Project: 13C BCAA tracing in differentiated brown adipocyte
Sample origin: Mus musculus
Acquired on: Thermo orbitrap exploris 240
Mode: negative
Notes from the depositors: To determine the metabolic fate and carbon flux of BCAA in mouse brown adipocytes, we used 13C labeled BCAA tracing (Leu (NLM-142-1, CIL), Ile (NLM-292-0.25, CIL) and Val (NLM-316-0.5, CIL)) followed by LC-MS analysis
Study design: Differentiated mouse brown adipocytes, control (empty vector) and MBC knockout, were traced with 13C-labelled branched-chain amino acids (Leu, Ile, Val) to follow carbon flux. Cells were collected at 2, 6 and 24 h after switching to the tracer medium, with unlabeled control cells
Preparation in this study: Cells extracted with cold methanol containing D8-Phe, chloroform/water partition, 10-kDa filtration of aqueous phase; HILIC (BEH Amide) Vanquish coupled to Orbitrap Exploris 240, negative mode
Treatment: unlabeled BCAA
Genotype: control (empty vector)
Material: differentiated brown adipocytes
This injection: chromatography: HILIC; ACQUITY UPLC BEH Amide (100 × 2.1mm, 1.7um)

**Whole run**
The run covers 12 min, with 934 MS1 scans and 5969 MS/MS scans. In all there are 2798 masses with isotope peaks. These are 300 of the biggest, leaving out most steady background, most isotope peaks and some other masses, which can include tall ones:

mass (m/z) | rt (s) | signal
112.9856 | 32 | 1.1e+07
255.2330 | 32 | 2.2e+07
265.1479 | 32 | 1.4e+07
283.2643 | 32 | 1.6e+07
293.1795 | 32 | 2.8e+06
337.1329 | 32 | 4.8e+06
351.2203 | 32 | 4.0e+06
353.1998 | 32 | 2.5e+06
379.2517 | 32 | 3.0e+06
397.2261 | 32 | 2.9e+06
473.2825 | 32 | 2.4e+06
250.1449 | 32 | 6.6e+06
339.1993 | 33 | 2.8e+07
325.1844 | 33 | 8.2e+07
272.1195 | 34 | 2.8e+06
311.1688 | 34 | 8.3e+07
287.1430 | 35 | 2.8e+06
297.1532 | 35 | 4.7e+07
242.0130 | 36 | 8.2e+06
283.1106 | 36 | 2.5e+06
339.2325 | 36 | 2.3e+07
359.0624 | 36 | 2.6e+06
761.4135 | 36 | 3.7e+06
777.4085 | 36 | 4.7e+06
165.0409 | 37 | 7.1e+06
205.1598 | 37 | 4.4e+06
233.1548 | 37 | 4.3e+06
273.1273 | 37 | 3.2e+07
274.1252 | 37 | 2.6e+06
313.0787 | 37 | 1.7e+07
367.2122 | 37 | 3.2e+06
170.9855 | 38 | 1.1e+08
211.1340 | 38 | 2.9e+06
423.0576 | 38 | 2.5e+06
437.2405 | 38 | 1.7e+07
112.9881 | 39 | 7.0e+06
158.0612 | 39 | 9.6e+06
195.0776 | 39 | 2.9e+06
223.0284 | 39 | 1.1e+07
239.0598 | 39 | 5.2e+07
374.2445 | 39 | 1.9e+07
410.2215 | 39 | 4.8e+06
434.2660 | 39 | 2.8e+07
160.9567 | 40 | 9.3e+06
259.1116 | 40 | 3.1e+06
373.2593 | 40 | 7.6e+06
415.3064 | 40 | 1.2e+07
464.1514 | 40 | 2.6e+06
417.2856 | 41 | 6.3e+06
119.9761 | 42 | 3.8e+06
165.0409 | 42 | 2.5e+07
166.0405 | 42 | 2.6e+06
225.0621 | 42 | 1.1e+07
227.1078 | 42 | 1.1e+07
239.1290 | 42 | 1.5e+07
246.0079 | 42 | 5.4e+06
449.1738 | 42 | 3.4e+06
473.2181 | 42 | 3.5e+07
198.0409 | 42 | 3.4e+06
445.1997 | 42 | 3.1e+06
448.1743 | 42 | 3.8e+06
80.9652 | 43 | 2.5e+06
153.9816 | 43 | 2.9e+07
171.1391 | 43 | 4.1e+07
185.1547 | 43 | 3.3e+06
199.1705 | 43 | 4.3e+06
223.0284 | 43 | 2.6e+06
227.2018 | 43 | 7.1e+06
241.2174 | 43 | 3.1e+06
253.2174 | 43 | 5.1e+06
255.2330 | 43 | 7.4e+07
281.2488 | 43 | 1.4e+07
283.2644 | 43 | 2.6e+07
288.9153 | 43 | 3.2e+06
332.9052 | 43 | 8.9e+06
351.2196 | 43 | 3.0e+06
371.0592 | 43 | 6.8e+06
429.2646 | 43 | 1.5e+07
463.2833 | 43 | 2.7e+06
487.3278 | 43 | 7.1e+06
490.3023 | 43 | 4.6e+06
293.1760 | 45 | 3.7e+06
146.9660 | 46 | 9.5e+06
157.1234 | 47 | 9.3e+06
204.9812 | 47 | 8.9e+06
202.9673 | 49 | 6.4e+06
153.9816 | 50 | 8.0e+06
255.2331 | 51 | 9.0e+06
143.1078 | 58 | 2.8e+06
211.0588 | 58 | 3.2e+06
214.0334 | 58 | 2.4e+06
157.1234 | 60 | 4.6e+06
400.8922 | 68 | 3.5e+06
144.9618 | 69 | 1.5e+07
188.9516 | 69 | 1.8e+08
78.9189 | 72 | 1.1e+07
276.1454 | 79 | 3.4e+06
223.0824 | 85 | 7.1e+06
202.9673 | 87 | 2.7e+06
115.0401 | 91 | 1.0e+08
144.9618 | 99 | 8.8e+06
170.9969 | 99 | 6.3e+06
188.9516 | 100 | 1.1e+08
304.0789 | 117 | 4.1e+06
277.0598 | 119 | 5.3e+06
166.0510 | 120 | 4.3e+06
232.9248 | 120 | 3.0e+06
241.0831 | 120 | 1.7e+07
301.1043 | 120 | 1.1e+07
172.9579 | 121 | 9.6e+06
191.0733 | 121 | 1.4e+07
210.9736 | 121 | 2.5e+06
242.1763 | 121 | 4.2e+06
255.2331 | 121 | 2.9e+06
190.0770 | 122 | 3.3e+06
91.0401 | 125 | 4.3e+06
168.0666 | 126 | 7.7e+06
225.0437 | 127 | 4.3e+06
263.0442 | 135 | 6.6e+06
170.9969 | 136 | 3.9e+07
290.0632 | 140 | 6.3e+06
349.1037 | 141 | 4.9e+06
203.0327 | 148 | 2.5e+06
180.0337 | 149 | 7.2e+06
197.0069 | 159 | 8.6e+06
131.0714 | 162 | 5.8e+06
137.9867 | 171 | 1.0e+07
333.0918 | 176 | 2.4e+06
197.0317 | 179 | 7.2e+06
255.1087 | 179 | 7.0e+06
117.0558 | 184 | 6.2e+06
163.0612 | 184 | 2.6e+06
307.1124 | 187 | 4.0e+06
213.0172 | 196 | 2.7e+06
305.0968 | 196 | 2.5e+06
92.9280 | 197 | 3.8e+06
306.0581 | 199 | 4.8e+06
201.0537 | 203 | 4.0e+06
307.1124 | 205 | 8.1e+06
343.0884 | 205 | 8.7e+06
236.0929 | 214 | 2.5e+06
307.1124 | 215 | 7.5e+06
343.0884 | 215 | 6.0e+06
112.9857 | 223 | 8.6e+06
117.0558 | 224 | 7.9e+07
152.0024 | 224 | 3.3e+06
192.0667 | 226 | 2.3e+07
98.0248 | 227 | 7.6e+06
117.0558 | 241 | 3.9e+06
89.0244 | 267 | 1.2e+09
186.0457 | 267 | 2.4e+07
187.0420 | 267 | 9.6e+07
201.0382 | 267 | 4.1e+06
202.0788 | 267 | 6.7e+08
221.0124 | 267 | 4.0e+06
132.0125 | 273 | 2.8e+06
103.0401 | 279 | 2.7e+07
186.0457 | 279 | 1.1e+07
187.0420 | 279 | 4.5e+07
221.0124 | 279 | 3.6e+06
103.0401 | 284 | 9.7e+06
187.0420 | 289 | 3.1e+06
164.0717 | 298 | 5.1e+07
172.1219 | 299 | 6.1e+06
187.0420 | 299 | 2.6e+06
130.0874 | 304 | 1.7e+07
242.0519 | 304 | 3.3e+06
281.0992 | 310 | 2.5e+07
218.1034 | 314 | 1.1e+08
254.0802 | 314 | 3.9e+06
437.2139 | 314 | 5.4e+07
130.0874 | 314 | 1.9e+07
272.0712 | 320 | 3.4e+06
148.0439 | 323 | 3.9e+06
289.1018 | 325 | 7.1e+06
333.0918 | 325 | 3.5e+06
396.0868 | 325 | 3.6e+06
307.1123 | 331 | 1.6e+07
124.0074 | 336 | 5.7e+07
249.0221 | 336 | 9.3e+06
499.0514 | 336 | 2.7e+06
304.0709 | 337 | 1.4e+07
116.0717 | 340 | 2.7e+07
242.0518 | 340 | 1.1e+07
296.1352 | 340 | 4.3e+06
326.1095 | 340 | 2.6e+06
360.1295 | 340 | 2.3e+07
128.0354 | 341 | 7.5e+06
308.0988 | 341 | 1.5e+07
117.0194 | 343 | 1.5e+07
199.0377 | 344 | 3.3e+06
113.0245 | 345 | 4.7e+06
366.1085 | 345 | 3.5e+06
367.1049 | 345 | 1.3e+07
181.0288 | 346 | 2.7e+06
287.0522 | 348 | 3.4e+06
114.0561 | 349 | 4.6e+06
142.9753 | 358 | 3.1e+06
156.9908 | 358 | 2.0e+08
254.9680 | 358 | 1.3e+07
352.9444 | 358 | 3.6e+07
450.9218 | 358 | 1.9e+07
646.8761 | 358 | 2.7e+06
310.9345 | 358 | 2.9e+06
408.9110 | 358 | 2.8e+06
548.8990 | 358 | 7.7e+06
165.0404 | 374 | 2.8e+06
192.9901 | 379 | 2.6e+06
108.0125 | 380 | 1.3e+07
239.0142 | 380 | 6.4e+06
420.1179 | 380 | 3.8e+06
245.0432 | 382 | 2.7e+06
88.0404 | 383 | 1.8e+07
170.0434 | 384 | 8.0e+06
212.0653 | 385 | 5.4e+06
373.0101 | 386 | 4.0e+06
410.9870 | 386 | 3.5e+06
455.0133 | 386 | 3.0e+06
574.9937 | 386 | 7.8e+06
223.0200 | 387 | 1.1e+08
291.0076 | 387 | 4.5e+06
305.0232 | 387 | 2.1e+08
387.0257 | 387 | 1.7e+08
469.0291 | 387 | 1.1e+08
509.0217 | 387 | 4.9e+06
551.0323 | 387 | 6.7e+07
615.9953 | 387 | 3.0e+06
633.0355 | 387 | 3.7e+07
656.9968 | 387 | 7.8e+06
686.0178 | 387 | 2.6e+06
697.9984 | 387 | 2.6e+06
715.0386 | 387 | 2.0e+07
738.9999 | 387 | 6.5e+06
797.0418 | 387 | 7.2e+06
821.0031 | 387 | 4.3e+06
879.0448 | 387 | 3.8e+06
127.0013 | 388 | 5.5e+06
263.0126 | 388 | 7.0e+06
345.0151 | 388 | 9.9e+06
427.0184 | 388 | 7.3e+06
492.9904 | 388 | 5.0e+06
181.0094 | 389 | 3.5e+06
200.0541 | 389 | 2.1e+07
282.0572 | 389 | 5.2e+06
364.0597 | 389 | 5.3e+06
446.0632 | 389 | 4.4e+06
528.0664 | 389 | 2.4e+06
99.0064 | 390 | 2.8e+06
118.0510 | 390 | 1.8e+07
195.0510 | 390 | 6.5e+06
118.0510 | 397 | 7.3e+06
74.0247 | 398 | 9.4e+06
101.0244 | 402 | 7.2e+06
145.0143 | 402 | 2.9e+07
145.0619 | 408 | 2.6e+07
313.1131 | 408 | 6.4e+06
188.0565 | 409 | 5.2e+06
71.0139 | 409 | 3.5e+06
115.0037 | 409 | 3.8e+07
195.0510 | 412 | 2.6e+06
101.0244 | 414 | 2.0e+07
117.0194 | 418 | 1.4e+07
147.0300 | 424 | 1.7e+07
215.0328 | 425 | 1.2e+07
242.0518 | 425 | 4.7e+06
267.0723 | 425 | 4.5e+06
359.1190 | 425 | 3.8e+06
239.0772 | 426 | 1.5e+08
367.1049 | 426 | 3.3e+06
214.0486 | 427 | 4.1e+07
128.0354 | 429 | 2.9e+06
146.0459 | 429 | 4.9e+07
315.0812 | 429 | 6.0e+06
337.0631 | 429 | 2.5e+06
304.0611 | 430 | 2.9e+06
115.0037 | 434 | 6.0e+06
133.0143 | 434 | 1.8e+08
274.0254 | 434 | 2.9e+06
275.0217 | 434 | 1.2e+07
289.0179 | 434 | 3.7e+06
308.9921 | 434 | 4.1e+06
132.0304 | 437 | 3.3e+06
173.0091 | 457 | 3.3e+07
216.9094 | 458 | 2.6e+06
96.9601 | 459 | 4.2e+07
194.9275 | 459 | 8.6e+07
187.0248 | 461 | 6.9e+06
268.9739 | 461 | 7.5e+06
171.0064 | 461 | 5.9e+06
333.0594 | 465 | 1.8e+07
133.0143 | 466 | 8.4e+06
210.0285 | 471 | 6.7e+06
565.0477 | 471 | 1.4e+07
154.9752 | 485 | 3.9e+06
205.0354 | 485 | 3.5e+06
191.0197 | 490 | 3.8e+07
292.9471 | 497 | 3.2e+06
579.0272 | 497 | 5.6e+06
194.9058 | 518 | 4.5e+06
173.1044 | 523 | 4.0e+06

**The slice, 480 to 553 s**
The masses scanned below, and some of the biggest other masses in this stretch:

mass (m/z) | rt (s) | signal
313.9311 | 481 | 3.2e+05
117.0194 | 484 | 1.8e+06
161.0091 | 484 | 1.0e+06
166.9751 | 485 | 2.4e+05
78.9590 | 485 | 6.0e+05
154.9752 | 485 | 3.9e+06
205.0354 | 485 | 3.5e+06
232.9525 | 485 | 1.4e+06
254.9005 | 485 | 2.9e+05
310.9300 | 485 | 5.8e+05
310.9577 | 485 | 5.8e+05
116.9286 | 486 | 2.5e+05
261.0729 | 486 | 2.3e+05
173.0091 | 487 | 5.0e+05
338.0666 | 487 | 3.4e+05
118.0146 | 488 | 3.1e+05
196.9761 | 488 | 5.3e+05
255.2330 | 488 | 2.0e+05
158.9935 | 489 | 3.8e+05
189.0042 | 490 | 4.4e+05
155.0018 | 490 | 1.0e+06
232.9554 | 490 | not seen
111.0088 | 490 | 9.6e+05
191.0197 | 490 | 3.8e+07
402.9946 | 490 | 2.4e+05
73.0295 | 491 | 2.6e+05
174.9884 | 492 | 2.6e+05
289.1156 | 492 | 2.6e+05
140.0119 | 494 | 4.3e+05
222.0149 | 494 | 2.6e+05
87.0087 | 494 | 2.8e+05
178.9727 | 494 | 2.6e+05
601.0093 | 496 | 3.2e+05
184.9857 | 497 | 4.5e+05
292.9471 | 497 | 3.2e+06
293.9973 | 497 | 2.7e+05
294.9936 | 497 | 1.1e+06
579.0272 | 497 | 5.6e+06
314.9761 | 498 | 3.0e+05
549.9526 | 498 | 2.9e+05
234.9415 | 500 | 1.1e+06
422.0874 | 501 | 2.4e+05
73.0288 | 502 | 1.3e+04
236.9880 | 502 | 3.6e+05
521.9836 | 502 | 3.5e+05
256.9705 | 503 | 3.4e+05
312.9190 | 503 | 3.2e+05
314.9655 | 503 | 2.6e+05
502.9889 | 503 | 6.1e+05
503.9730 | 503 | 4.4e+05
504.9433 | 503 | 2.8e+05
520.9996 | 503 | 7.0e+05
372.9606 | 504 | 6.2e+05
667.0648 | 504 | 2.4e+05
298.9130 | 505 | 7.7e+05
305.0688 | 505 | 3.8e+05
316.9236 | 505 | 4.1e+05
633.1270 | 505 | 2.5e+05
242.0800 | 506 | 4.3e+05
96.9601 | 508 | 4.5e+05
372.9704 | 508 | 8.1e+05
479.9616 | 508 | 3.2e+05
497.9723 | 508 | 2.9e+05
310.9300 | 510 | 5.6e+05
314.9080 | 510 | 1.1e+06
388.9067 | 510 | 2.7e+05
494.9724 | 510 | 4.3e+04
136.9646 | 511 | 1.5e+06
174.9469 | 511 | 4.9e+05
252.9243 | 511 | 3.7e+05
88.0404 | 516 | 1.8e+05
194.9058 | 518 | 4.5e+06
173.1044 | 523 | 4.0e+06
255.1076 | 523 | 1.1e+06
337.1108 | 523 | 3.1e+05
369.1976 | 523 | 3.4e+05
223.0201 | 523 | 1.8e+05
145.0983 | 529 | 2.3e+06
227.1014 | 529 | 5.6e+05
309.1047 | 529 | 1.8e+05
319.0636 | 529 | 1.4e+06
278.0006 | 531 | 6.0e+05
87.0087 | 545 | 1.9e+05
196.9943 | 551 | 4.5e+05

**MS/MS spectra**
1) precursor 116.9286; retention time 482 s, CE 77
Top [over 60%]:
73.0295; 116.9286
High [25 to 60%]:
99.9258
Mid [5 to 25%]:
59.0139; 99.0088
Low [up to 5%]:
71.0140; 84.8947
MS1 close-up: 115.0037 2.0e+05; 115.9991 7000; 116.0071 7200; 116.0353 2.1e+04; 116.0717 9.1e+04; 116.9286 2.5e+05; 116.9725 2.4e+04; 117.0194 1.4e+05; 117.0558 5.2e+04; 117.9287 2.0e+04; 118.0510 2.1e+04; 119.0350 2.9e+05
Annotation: No annotation. The spectrum may be mixed.

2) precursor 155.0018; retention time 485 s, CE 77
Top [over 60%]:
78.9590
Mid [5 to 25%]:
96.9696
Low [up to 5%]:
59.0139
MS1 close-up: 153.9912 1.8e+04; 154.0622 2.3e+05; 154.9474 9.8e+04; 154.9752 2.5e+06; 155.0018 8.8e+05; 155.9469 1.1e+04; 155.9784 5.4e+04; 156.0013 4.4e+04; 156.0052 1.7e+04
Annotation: Likely inorganic or metal-containing ion. The spectrum may be mixed.

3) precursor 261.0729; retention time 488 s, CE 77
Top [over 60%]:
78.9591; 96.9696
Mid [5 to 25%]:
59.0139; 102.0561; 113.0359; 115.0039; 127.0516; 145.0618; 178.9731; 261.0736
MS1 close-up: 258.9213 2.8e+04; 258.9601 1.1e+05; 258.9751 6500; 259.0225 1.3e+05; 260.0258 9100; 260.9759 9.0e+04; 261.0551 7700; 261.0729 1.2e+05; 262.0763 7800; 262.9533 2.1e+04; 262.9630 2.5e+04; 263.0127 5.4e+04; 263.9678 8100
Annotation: Small ions: 145.0618 C5H9N2O3-, 127.0516 C5H7N2O2-, 115.0039 C4H3O4-, 113.0359 C4H5N2O2-, 102.0561 C4H8NO2-, 59.0139 C2H3O2-.

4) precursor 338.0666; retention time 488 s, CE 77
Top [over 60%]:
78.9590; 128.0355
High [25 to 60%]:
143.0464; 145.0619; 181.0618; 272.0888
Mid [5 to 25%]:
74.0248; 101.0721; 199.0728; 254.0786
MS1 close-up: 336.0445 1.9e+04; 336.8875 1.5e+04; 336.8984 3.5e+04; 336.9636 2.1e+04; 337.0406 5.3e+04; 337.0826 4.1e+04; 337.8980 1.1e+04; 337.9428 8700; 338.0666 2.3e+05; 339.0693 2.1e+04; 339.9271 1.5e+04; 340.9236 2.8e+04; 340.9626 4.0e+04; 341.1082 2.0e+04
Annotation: Ion formula C10H16N3O8S-; adduct and structure open. This scan alone may not settle the call.
Fragment ions: 74.0248 C2H4NO2- | 101.0721 C4H9N2O- | 128.0355 C5H6NO3- | 143.0464 C5H7N2O3- | 145.0619 C5H9N2O3- | 181.0618 C8H9N2O3- | 199.0728 C8H11N2O4- | 254.0786 C10H12N3O5- | 272.0888 C10H14N3O6- (loss of H2O2S)

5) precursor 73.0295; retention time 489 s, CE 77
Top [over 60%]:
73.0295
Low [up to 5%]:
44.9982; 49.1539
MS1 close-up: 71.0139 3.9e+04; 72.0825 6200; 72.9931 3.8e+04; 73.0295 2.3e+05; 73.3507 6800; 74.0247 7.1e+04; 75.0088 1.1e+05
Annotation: Ion formula C3H5O2-; adduct and structure open. This scan alone may not settle the call.
Fragment ions: 44.9982 CHO2- (loss of C2H4) | 73.0295 precursor
Candidates, with the chance of each: 10% propionate, CCC(=O)O as [M-H]- | 5% Hydroxyacetone, CC(=O)CO as [M-H]- | 3% Glycerol, OCC(O)CO as [M-H-H2O]- | 3% Methyl acetate, COC(C)=O as [M-H]- | 79% not listed

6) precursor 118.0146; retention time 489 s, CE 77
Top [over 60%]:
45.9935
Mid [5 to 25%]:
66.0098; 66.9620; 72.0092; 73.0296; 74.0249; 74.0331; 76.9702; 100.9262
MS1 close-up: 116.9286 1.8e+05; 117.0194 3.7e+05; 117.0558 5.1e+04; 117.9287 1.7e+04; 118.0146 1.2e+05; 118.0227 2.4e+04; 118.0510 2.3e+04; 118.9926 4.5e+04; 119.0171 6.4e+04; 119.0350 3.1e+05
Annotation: Mass differences fit CO2 to 74.0249, CH2O2 to 72.0092. Small ions: 74.0249 C2H4NO2-, 72.0092 C2H2NO2-.

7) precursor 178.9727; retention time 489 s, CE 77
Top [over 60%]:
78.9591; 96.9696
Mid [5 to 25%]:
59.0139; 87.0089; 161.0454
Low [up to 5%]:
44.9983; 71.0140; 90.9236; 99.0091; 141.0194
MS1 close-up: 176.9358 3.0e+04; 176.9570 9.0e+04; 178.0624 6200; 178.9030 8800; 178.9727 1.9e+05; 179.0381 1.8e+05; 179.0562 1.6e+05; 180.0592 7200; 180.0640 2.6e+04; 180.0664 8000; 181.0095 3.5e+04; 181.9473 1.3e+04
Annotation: Likely salt cluster ion: C2H5O6PNa-. The spectrum may be mixed.

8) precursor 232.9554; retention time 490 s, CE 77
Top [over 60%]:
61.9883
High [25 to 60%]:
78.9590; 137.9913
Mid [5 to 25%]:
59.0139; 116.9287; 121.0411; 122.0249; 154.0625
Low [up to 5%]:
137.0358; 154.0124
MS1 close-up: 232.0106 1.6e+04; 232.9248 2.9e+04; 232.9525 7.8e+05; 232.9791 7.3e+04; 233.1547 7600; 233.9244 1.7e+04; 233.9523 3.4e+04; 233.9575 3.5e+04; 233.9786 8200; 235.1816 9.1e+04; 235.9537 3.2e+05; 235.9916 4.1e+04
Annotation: No confident match or formula.

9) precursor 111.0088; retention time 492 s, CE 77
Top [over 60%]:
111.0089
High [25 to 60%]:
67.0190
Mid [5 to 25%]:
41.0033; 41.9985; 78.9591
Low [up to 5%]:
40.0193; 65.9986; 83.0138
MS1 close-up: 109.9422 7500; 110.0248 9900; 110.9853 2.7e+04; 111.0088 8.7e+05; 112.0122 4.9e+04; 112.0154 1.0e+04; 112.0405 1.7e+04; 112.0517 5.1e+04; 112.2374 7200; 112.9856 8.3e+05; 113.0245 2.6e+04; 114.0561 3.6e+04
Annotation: Tentatively 2-Furoic acid, O=C(O)c1ccco1 (C5H4O3, [M-H]-).
Fragment ions: 41.0033 C2HO- (loss of C3H2O2) | 67.0190 C4H3O- (loss of CO2) | 83.0138 C4H3O2- (loss of CO) | 111.0089 precursor
Candidates for C5H4O3 [M-H]-, with the chance of each: 52% 2-Furoic acid, O=C(O)c1ccco1 | 7% 4-hydroxy-5-methylidenefuran-2-one, C=C1OC(=O)C=C1O | 6% Citraconic anhydride, CC1=CC(=O)OC1=O | 5% 3-Furoic acid, O=C(O)c1ccoc1 | 30% not listed

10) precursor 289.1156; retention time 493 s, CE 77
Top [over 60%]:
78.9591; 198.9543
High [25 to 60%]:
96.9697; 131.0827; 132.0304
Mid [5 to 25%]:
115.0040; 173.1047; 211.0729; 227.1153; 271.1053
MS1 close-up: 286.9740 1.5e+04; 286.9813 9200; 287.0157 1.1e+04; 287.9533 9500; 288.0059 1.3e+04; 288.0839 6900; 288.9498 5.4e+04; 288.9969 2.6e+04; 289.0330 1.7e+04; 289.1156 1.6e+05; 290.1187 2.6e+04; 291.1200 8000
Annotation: [M-H]- of C10H18N4O6, probably Argininosuccinic acid, N=C(NCCCC(N)C(=O)O)NC(CC(=O)O)C(=O)O.
Fragment ions: 115.0040 C4H3O4- (piece *C(CC(=O)O)C(=O)O) | 131.0827 C5H11N2O2- (piece *NCCCC(N)C(=O)O) | 132.0304 C4H6NO4- (piece *NC(CC(=O)O)C(=O)O) | 173.1047 C6H13N4O2- (piece *NC(=N)NCCCC(N)C(=O)O) | 211.0729 C9H11N2O4- (loss of CH6N2O2) | 227.1153 C9H15N4O3- (loss of CH2O3) | 271.1053 C10H15N4O5- (loss of H2O)
Candidates for C10H18N4O6 [M-H]-, with the chance of each: 78% Argininosuccinic acid, N=C(NCCCC(N)C(=O)O)NC(CC(=O)O)C(=O)O | 3% NC(N)=NCCCC(NC(CC(=O)O)C(=O)O)C(=O)O | 19% not listed

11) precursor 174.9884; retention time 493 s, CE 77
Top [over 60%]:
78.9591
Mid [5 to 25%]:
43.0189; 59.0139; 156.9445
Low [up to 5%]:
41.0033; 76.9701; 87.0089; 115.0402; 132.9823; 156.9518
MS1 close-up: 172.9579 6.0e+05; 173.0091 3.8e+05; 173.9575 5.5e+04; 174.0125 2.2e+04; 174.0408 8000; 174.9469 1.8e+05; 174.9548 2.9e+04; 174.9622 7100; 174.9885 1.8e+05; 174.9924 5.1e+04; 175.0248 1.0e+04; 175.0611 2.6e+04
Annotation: Unassigned. The spectrum may be mixed.

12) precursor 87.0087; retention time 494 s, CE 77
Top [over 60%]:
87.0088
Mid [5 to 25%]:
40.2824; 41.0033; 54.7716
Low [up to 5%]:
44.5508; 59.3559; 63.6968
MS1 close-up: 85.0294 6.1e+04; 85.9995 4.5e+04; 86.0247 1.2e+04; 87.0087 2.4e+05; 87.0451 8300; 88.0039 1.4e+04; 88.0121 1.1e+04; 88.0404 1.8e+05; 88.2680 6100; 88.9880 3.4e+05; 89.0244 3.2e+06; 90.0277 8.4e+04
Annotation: Ion formula C3H3O3-; adduct and structure open. This scan alone may not settle the call.

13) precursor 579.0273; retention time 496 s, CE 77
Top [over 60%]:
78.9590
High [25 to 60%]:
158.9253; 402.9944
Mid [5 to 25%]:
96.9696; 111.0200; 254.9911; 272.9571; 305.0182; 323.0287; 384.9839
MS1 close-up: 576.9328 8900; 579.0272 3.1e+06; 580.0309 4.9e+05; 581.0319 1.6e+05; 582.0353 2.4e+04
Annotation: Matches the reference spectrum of Uridine 5'-diphosphoglucuronic acid. Formula C15H22N2O18P2, ion [M-H]-, structure O=C(O)C1OC(OP(=O)(O)OP(=O)(O)OCC2OC(n3ccc(=O)[nH]c3=O)C(O)C2O)C(O)C(O)C1O. Isomers are not excluded.
Fragment ions: 78.9590 O3P- | 96.9696 H2O4P- | 111.0200 C4H3N2O2- | 254.9911 C6H8O9P- | 272.9571 C5H7O9P2- | 305.0182 C9H10N2O8P- | 323.0287 C9H12N2O9P- | 384.9839 C9H11N2O11P2- | 402.9944 C9H13N2O12P2-

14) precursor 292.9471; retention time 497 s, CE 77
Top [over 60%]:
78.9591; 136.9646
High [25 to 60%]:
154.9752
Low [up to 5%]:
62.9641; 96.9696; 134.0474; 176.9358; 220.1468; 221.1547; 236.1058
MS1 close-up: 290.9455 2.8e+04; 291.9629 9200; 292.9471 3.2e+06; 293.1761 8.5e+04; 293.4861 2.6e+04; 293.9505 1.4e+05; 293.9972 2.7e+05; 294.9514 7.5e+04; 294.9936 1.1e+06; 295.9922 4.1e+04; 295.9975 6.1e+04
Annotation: Likely inorganic or metal-containing ion.

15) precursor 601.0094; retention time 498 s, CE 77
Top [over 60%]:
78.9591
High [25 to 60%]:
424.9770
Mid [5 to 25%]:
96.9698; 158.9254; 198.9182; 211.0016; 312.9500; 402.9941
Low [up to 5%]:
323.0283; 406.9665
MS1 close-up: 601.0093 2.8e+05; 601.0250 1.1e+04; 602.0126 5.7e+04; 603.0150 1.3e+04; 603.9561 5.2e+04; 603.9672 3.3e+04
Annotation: Elutes with scan 13, and the two masses fit one molecule, C15H22N2O18P2, as [M-H]- there and [M+Na-2H]- here. Likely Uridine 5'-diphosphoglucuronic acid, O=C(O)C1OC(OP(=O)(O)OP(=O)(O)OCC2OC(n3ccc(=O)[nH]c3=O)C(O)C2O)C(O)C(O)C1O or a close isomer (C15H22N2O18P2, [M+Na-2H]-). This ion alone may not settle the call.
Fragment ions: 78.9591 O3P- | 96.9698 H2O4P- | 424.9770 C9H12N2NaO12P2-

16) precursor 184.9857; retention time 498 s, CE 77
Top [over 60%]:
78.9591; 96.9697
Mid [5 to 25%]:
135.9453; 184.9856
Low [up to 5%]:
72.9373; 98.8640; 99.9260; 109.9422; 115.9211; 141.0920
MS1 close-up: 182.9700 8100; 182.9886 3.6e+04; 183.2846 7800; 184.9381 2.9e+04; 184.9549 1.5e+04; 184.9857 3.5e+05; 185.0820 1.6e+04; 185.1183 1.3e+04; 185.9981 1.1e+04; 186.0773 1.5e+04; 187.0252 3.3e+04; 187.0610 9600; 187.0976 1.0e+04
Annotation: Likely inorganic or metal-containing ion.

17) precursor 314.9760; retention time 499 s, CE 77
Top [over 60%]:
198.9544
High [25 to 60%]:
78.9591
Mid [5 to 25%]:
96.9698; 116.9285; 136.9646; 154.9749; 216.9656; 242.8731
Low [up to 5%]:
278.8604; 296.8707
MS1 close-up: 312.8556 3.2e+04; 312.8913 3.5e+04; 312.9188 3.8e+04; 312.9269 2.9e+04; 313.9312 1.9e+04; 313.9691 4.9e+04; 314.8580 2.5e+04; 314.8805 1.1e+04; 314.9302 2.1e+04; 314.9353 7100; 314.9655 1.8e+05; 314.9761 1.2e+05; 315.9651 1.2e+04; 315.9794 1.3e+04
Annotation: Likely inorganic or metal-containing ion. The spectrum may be mixed.

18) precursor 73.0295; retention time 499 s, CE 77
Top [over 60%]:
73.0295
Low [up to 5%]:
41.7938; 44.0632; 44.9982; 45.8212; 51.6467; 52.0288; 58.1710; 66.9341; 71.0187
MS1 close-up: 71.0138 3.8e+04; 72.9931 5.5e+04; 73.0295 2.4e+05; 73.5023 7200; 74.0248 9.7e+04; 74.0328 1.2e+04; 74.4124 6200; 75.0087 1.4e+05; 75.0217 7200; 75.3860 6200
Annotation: Ion formula C3H5O2-; adduct and structure open. May be an in-source fragment.

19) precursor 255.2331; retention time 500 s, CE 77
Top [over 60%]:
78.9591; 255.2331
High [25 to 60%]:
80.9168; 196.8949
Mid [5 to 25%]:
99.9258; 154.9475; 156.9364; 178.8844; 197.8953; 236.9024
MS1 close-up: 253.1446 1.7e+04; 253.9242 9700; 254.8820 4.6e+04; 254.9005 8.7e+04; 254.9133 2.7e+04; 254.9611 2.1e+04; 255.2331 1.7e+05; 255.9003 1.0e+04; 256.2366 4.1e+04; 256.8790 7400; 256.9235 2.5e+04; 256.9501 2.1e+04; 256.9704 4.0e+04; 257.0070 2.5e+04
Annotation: Ion formula probably C16H31O2-. Much of the strong signal is not assigned to this ion. The spectrum may be mixed.

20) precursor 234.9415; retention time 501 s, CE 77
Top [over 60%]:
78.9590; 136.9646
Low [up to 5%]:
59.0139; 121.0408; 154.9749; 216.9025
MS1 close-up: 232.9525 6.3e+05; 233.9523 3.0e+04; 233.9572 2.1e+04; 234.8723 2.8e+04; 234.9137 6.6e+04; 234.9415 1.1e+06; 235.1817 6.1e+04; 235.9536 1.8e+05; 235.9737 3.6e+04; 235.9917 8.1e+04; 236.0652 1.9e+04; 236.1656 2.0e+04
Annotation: Ion C2H5O9P2-, likely [M-H]- of C2H6O9P2; structure open.
Fragment ions: 78.9590 O3P- | 136.9646 C2H2O5P- (loss of H3PO4)
Candidates for C2H6O9P2 [M-H]-, with the chance of each: 19% phosphono 2-phosphonooxyacetate, O=C(COP(=O)(O)O)OP(=O)(O)O | 7% O=C(O)COP(=O)(O)OP(=O)(O)O (in silico) | 3% O=C(O)C(OP(=O)(O)O)P(=O)(O)O (in silico) | 71% not listed

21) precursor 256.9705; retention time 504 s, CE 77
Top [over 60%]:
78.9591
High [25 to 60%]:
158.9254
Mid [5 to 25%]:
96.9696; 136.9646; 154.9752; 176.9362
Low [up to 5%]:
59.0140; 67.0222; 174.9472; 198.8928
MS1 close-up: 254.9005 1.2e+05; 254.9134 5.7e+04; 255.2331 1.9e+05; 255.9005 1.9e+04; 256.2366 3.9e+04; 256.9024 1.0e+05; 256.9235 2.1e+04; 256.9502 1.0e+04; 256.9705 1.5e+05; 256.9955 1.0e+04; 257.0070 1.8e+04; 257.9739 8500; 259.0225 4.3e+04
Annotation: Ion formula probably C5H6O10P-. The spectrum may be mixed.
Fragment ions: 78.9591 O3P- | 96.9696 H2O4P- | 136.9646 C2H2O5P- | 154.9752 C2H4O6P-

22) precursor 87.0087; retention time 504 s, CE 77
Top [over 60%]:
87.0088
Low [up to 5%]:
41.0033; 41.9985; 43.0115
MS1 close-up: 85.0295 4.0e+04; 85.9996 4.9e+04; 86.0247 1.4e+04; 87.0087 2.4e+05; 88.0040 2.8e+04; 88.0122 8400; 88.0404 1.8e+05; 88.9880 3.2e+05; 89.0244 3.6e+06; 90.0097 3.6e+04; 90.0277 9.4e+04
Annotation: Ion formula C3H3O3-; adduct and structure open.

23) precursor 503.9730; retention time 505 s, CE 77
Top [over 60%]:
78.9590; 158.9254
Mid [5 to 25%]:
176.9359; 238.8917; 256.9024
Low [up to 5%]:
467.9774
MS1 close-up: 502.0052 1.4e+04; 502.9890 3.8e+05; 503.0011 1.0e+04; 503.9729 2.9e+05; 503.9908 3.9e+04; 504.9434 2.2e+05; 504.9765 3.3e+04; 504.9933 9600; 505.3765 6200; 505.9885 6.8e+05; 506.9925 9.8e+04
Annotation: Ion C10H13N5O13P3-, likely [M-H]- of C10H14N5O13P3; structure open. Much of the strong signal is not assigned to this ion.

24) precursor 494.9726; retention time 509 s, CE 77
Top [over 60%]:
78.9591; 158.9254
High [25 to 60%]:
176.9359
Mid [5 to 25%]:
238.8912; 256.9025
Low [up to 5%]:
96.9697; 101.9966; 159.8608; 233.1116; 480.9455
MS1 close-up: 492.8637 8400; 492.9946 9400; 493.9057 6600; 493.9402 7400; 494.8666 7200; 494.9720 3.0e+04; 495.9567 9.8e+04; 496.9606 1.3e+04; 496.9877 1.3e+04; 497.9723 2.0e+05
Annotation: Likely inorganic or metal-containing ion.

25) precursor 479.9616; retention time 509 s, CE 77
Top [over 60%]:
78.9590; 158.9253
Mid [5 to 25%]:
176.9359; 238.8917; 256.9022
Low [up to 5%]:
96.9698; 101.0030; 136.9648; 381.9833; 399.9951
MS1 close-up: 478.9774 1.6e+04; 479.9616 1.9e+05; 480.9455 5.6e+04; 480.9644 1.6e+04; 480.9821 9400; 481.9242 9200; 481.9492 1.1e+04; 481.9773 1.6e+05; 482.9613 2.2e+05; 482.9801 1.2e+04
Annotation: Ion C9H13N3O14P3-, likely [M-H]- of C9H14N3O14P3; structure open. Much of the strong signal is not assigned to this ion.

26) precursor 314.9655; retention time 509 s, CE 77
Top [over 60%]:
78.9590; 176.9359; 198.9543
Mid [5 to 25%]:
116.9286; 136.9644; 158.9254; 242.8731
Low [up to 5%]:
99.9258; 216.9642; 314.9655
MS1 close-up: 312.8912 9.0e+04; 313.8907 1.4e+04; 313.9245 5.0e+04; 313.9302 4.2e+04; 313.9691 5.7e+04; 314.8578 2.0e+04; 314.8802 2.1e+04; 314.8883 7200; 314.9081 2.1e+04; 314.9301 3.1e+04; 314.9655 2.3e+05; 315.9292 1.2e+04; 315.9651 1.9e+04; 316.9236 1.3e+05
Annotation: Likely inorganic or metal-containing ion.

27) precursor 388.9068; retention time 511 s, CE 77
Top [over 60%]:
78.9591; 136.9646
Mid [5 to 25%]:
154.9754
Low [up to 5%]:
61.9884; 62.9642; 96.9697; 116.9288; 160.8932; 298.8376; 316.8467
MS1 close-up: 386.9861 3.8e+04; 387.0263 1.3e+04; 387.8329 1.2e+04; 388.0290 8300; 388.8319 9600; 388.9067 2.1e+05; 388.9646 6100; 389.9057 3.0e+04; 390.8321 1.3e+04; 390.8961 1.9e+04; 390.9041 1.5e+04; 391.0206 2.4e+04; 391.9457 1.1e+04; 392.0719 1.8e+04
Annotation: Likely inorganic or metal-containing ion.

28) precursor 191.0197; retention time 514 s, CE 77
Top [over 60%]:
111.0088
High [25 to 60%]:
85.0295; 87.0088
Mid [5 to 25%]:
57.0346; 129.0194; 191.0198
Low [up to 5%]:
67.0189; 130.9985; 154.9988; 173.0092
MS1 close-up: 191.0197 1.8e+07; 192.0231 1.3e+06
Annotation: Citric acid, C6H8O7, [M-H]-, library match (level 2). SMILES O=C(O)CC(O)(CC(=O)O)C(=O)O.
Fragment ions: 57.0346 C3H5O- | 67.0189 C4H3O- | 85.0295 C4H5O2- | 87.0088 C3H3O3- | 111.0088 C5H3O3- (loss of CH4O4) | 129.0194 C5H5O4- (loss of CH2O3) | 130.9985 C4H3O5- (piece *C(O)(CC(=O)O)C(=O)O) | 173.0092 C6H5O6- (loss of H2O) | 191.0198 precursor

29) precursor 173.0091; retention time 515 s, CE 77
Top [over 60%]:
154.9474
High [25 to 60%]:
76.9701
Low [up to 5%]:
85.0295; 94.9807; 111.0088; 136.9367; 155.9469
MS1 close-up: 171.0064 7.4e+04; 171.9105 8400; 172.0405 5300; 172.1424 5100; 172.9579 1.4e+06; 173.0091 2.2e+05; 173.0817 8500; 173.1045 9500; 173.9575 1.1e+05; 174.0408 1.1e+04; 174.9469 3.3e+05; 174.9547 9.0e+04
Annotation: Comes out with scan 28, and the two masses fit one molecule, C6H8O7, as [M-H]- there and [M-H-H2O]- here. That would make the ion C6H5O6-.

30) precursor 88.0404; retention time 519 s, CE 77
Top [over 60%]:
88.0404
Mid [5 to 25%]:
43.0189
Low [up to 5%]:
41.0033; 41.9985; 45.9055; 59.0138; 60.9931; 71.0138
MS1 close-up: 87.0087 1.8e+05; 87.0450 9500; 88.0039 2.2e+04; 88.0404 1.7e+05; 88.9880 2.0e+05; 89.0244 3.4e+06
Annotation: Tentatively Lactamide, CC(O)C(N)=O (C3H7NO2, [M-H]-).
Fragment ions: 41.0033 C2HO- (loss of CH5NO) | 41.9985 CNO- (loss of C2H6O) | 43.0189 C2H3O- (loss of CH3NO) | 59.0138 C2H3O2- (loss of CH3N) | 71.0138 C3H3O2- (loss of NH3) | 88.0404 precursor
Candidates for C3H7NO2 [M-H]-, with the chance of each: 65% Lactamide, CC(O)C(N)=O | 4% Alanine, CC(N)C(=O)O | 31% not listed

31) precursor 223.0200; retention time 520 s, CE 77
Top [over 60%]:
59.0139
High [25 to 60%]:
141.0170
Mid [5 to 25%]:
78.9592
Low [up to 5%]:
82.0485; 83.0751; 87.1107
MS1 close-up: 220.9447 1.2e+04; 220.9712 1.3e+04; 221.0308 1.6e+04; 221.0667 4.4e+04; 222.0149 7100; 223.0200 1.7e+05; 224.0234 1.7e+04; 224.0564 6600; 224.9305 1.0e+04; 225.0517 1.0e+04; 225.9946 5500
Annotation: Likely salt cluster ion: C6H9O6Na2-.

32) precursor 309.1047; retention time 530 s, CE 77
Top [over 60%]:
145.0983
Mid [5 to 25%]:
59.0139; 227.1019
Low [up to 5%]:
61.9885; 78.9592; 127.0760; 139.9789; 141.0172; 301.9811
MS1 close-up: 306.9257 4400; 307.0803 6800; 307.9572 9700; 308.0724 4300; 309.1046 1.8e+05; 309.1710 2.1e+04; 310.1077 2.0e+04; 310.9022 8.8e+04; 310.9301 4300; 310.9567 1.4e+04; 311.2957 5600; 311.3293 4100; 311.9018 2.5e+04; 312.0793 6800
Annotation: Small ions: 59.0139 C2H3O2-. Formula candidates: C9H17N4O8- 0.13.

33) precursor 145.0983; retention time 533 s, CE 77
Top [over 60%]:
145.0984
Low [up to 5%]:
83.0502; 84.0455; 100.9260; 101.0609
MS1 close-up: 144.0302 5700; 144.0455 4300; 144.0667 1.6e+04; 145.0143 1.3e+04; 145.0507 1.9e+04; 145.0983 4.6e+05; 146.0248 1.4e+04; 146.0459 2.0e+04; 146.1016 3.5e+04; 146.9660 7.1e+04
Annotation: Ion C6H13N2O2-, likely [M-H]- of C6H14N2O2; structure open.
Fragment ions: 83.0502 C5H7O- (loss of CH6N2O) | 84.0455 C4H6NO- (loss of C2H7NO) | 101.0609 C5H9O2- (loss of CH4N2) | 145.0984 precursor

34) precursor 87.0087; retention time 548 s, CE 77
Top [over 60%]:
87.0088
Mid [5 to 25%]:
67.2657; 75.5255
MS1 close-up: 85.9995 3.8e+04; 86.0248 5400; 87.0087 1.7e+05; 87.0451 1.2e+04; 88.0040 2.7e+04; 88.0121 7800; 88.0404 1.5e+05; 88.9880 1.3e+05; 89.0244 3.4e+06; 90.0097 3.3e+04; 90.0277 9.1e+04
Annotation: Ion formula C3H3O3-; adduct and structure open. This scan alone may not settle the call.

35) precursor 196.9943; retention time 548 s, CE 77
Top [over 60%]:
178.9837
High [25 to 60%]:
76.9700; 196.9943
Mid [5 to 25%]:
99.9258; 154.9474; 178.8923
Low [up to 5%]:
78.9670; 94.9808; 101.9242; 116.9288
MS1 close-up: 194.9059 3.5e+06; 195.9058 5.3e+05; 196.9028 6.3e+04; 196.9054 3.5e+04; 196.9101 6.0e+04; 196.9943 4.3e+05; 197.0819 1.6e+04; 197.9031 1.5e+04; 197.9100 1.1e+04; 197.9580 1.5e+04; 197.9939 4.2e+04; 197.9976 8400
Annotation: Likely inorganic or metal-containing ion.

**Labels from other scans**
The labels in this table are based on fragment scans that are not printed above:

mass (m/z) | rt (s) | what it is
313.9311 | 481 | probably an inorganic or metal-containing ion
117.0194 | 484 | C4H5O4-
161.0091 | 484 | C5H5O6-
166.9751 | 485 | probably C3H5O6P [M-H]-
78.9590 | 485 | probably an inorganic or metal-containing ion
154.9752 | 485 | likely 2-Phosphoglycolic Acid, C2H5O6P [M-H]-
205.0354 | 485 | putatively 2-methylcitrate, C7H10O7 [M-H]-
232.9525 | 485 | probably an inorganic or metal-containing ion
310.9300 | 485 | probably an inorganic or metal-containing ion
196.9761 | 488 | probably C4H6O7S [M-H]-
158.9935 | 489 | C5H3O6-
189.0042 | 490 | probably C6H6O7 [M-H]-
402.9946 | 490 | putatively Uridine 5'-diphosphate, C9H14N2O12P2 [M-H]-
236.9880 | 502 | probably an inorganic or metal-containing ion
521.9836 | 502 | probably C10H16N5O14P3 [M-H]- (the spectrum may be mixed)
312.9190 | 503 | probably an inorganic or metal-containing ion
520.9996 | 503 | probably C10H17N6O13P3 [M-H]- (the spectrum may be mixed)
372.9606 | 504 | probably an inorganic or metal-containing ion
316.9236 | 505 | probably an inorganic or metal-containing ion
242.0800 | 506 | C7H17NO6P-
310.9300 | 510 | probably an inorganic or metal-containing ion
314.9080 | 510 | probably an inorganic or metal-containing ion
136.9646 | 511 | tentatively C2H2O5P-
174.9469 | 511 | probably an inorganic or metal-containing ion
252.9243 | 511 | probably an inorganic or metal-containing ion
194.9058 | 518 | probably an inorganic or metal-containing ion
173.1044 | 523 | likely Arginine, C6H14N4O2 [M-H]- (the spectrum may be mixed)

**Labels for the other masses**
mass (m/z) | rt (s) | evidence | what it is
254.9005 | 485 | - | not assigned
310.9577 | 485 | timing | probably [2M-H]- of the molecule that gives 154.9752 (likely 2-Phosphoglycolic Acid)
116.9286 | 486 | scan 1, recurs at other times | not assigned (perhaps background, or a peak's tail)
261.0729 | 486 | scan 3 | not assigned
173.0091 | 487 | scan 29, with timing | probably [M-H-H2O]- of the molecule that gives 191.0197 (putatively Citric acid)
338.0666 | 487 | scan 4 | probably C10H16N3O8S-
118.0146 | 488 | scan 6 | not assigned
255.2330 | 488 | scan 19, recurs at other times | tentatively C16H31O2- (the spectrum may be mixed) (perhaps background, or a peak's tail)
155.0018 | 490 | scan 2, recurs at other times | probably an inorganic or metal-containing ion (perhaps background, or a peak's tail)
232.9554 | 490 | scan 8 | not assigned
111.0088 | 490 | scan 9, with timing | tentatively 2-Furoic acid, C5H4O3 [M-H]-, though it may just be an in-source fragment of the molecule that gives 191.0197 (putatively Citric acid)
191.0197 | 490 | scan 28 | putatively Citric acid, C6H8O7 [M-H]-
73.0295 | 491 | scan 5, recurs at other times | probably C3H5O2- (perhaps background, or a peak's tail)
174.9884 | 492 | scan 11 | not assigned
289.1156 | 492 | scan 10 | likely Argininosuccinic acid, C10H18N4O6 [M-H]-
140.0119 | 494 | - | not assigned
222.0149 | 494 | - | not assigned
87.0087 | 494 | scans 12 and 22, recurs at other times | probably C3H3O3- (perhaps background, or a peak's tail)
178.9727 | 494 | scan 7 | probably a salt cluster ion
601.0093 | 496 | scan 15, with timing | probably [M+Na-2H]- of the molecule that gives 579.0272 (putatively Uridine 5'-diphosphoglucuronic acid or an isomer)
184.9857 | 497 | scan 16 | probably an inorganic or metal-containing ion
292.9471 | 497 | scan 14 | probably an inorganic or metal-containing ion
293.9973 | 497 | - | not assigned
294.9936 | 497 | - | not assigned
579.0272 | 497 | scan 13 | putatively Uridine 5'-diphosphoglucuronic acid or an isomer, C15H22N2O18P2 [M-H]-
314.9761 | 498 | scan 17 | probably an inorganic or metal-containing ion
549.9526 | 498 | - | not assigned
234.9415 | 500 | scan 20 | probably C2H6O9P2 [M-H]-
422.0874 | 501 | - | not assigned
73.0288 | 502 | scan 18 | probably C3H5O2-
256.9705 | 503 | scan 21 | tentatively C5H6O10P- (the spectrum may be mixed)
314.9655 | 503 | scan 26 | probably an inorganic or metal-containing ion
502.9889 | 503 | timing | probably [M-H-H2O]- of the molecule that gives 520.9996 (C10H17N6O13P3)
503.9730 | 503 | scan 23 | probably C10H14N5O13P3 [M-H]- (the spectrum may be mixed)
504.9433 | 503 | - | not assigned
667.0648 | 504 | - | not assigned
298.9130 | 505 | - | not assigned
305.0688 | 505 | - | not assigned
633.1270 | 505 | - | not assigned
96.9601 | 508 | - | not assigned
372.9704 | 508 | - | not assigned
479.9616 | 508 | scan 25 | probably C9H14N3O14P3 [M-H]- (the spectrum may be mixed)
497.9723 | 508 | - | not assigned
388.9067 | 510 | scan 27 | probably an inorganic or metal-containing ion
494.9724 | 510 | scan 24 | probably an inorganic or metal-containing ion
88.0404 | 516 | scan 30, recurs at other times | tentatively Lactamide, C3H7NO2 [M-H]- (perhaps background, or a peak's tail)
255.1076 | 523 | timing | probably [M-H+CH3COONa]- of the molecule that gives 173.1044 (likely Arginine)
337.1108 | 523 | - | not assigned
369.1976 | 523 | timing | probably [2M+Na-2H]- of the molecule that gives 173.1044 (likely Arginine)
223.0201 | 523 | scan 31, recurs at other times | probably a salt cluster ion (perhaps background, or a peak's tail)
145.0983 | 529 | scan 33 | probably C6H14N2O2 [M-H]-
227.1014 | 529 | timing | probably [M-H+CH3COONa]- of the molecule that gives 145.0983 (C6H14N2O2)
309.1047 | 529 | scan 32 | not assigned
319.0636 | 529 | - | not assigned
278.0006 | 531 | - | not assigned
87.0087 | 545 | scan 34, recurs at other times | probably C3H3O3- (perhaps background, or a peak's tail)
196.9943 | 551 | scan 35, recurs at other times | probably an inorganic or metal-containing ion (perhaps background, or a peak's tail)

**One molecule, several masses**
- At 485 s, 2 masses probably come from one molecule, likely 2-Phosphoglycolic Acid (C2H5O6P): 154.9752 [M-H]- and 310.9577 [2M-H]-.
- At 490 s, 2 masses probably come from one molecule, putatively Citric acid (C6H8O7): 191.0197 [M-H]- and 173.0091 [M-H-H2O]-.
- At 497 s, 2 masses probably come from one molecule, putatively Uridine 5'-diphosphoglucuronic acid or an isomer (C15H22N2O18P2): 579.0272 [M-H]- and 601.0093 [M+Na-2H]-.
- At 503 s, 2 masses probably come from one molecule, C10H17N6O13P3: 520.9996 [M-H]- and 502.9889 [M-H-H2O]-.
- At 523 s, 3 masses probably come from one molecule, likely Arginine (C6H14N4O2): 173.1044 [M-H]-, 255.1076 [M-H+CH3COONa]- and 369.1976 [2M+Na-2H]-.
- At 529 s, 2 masses probably come from one molecule, C6H14N2O2: 145.0983 [M-H]- and 227.1014 [M-H+CH3COONa]-.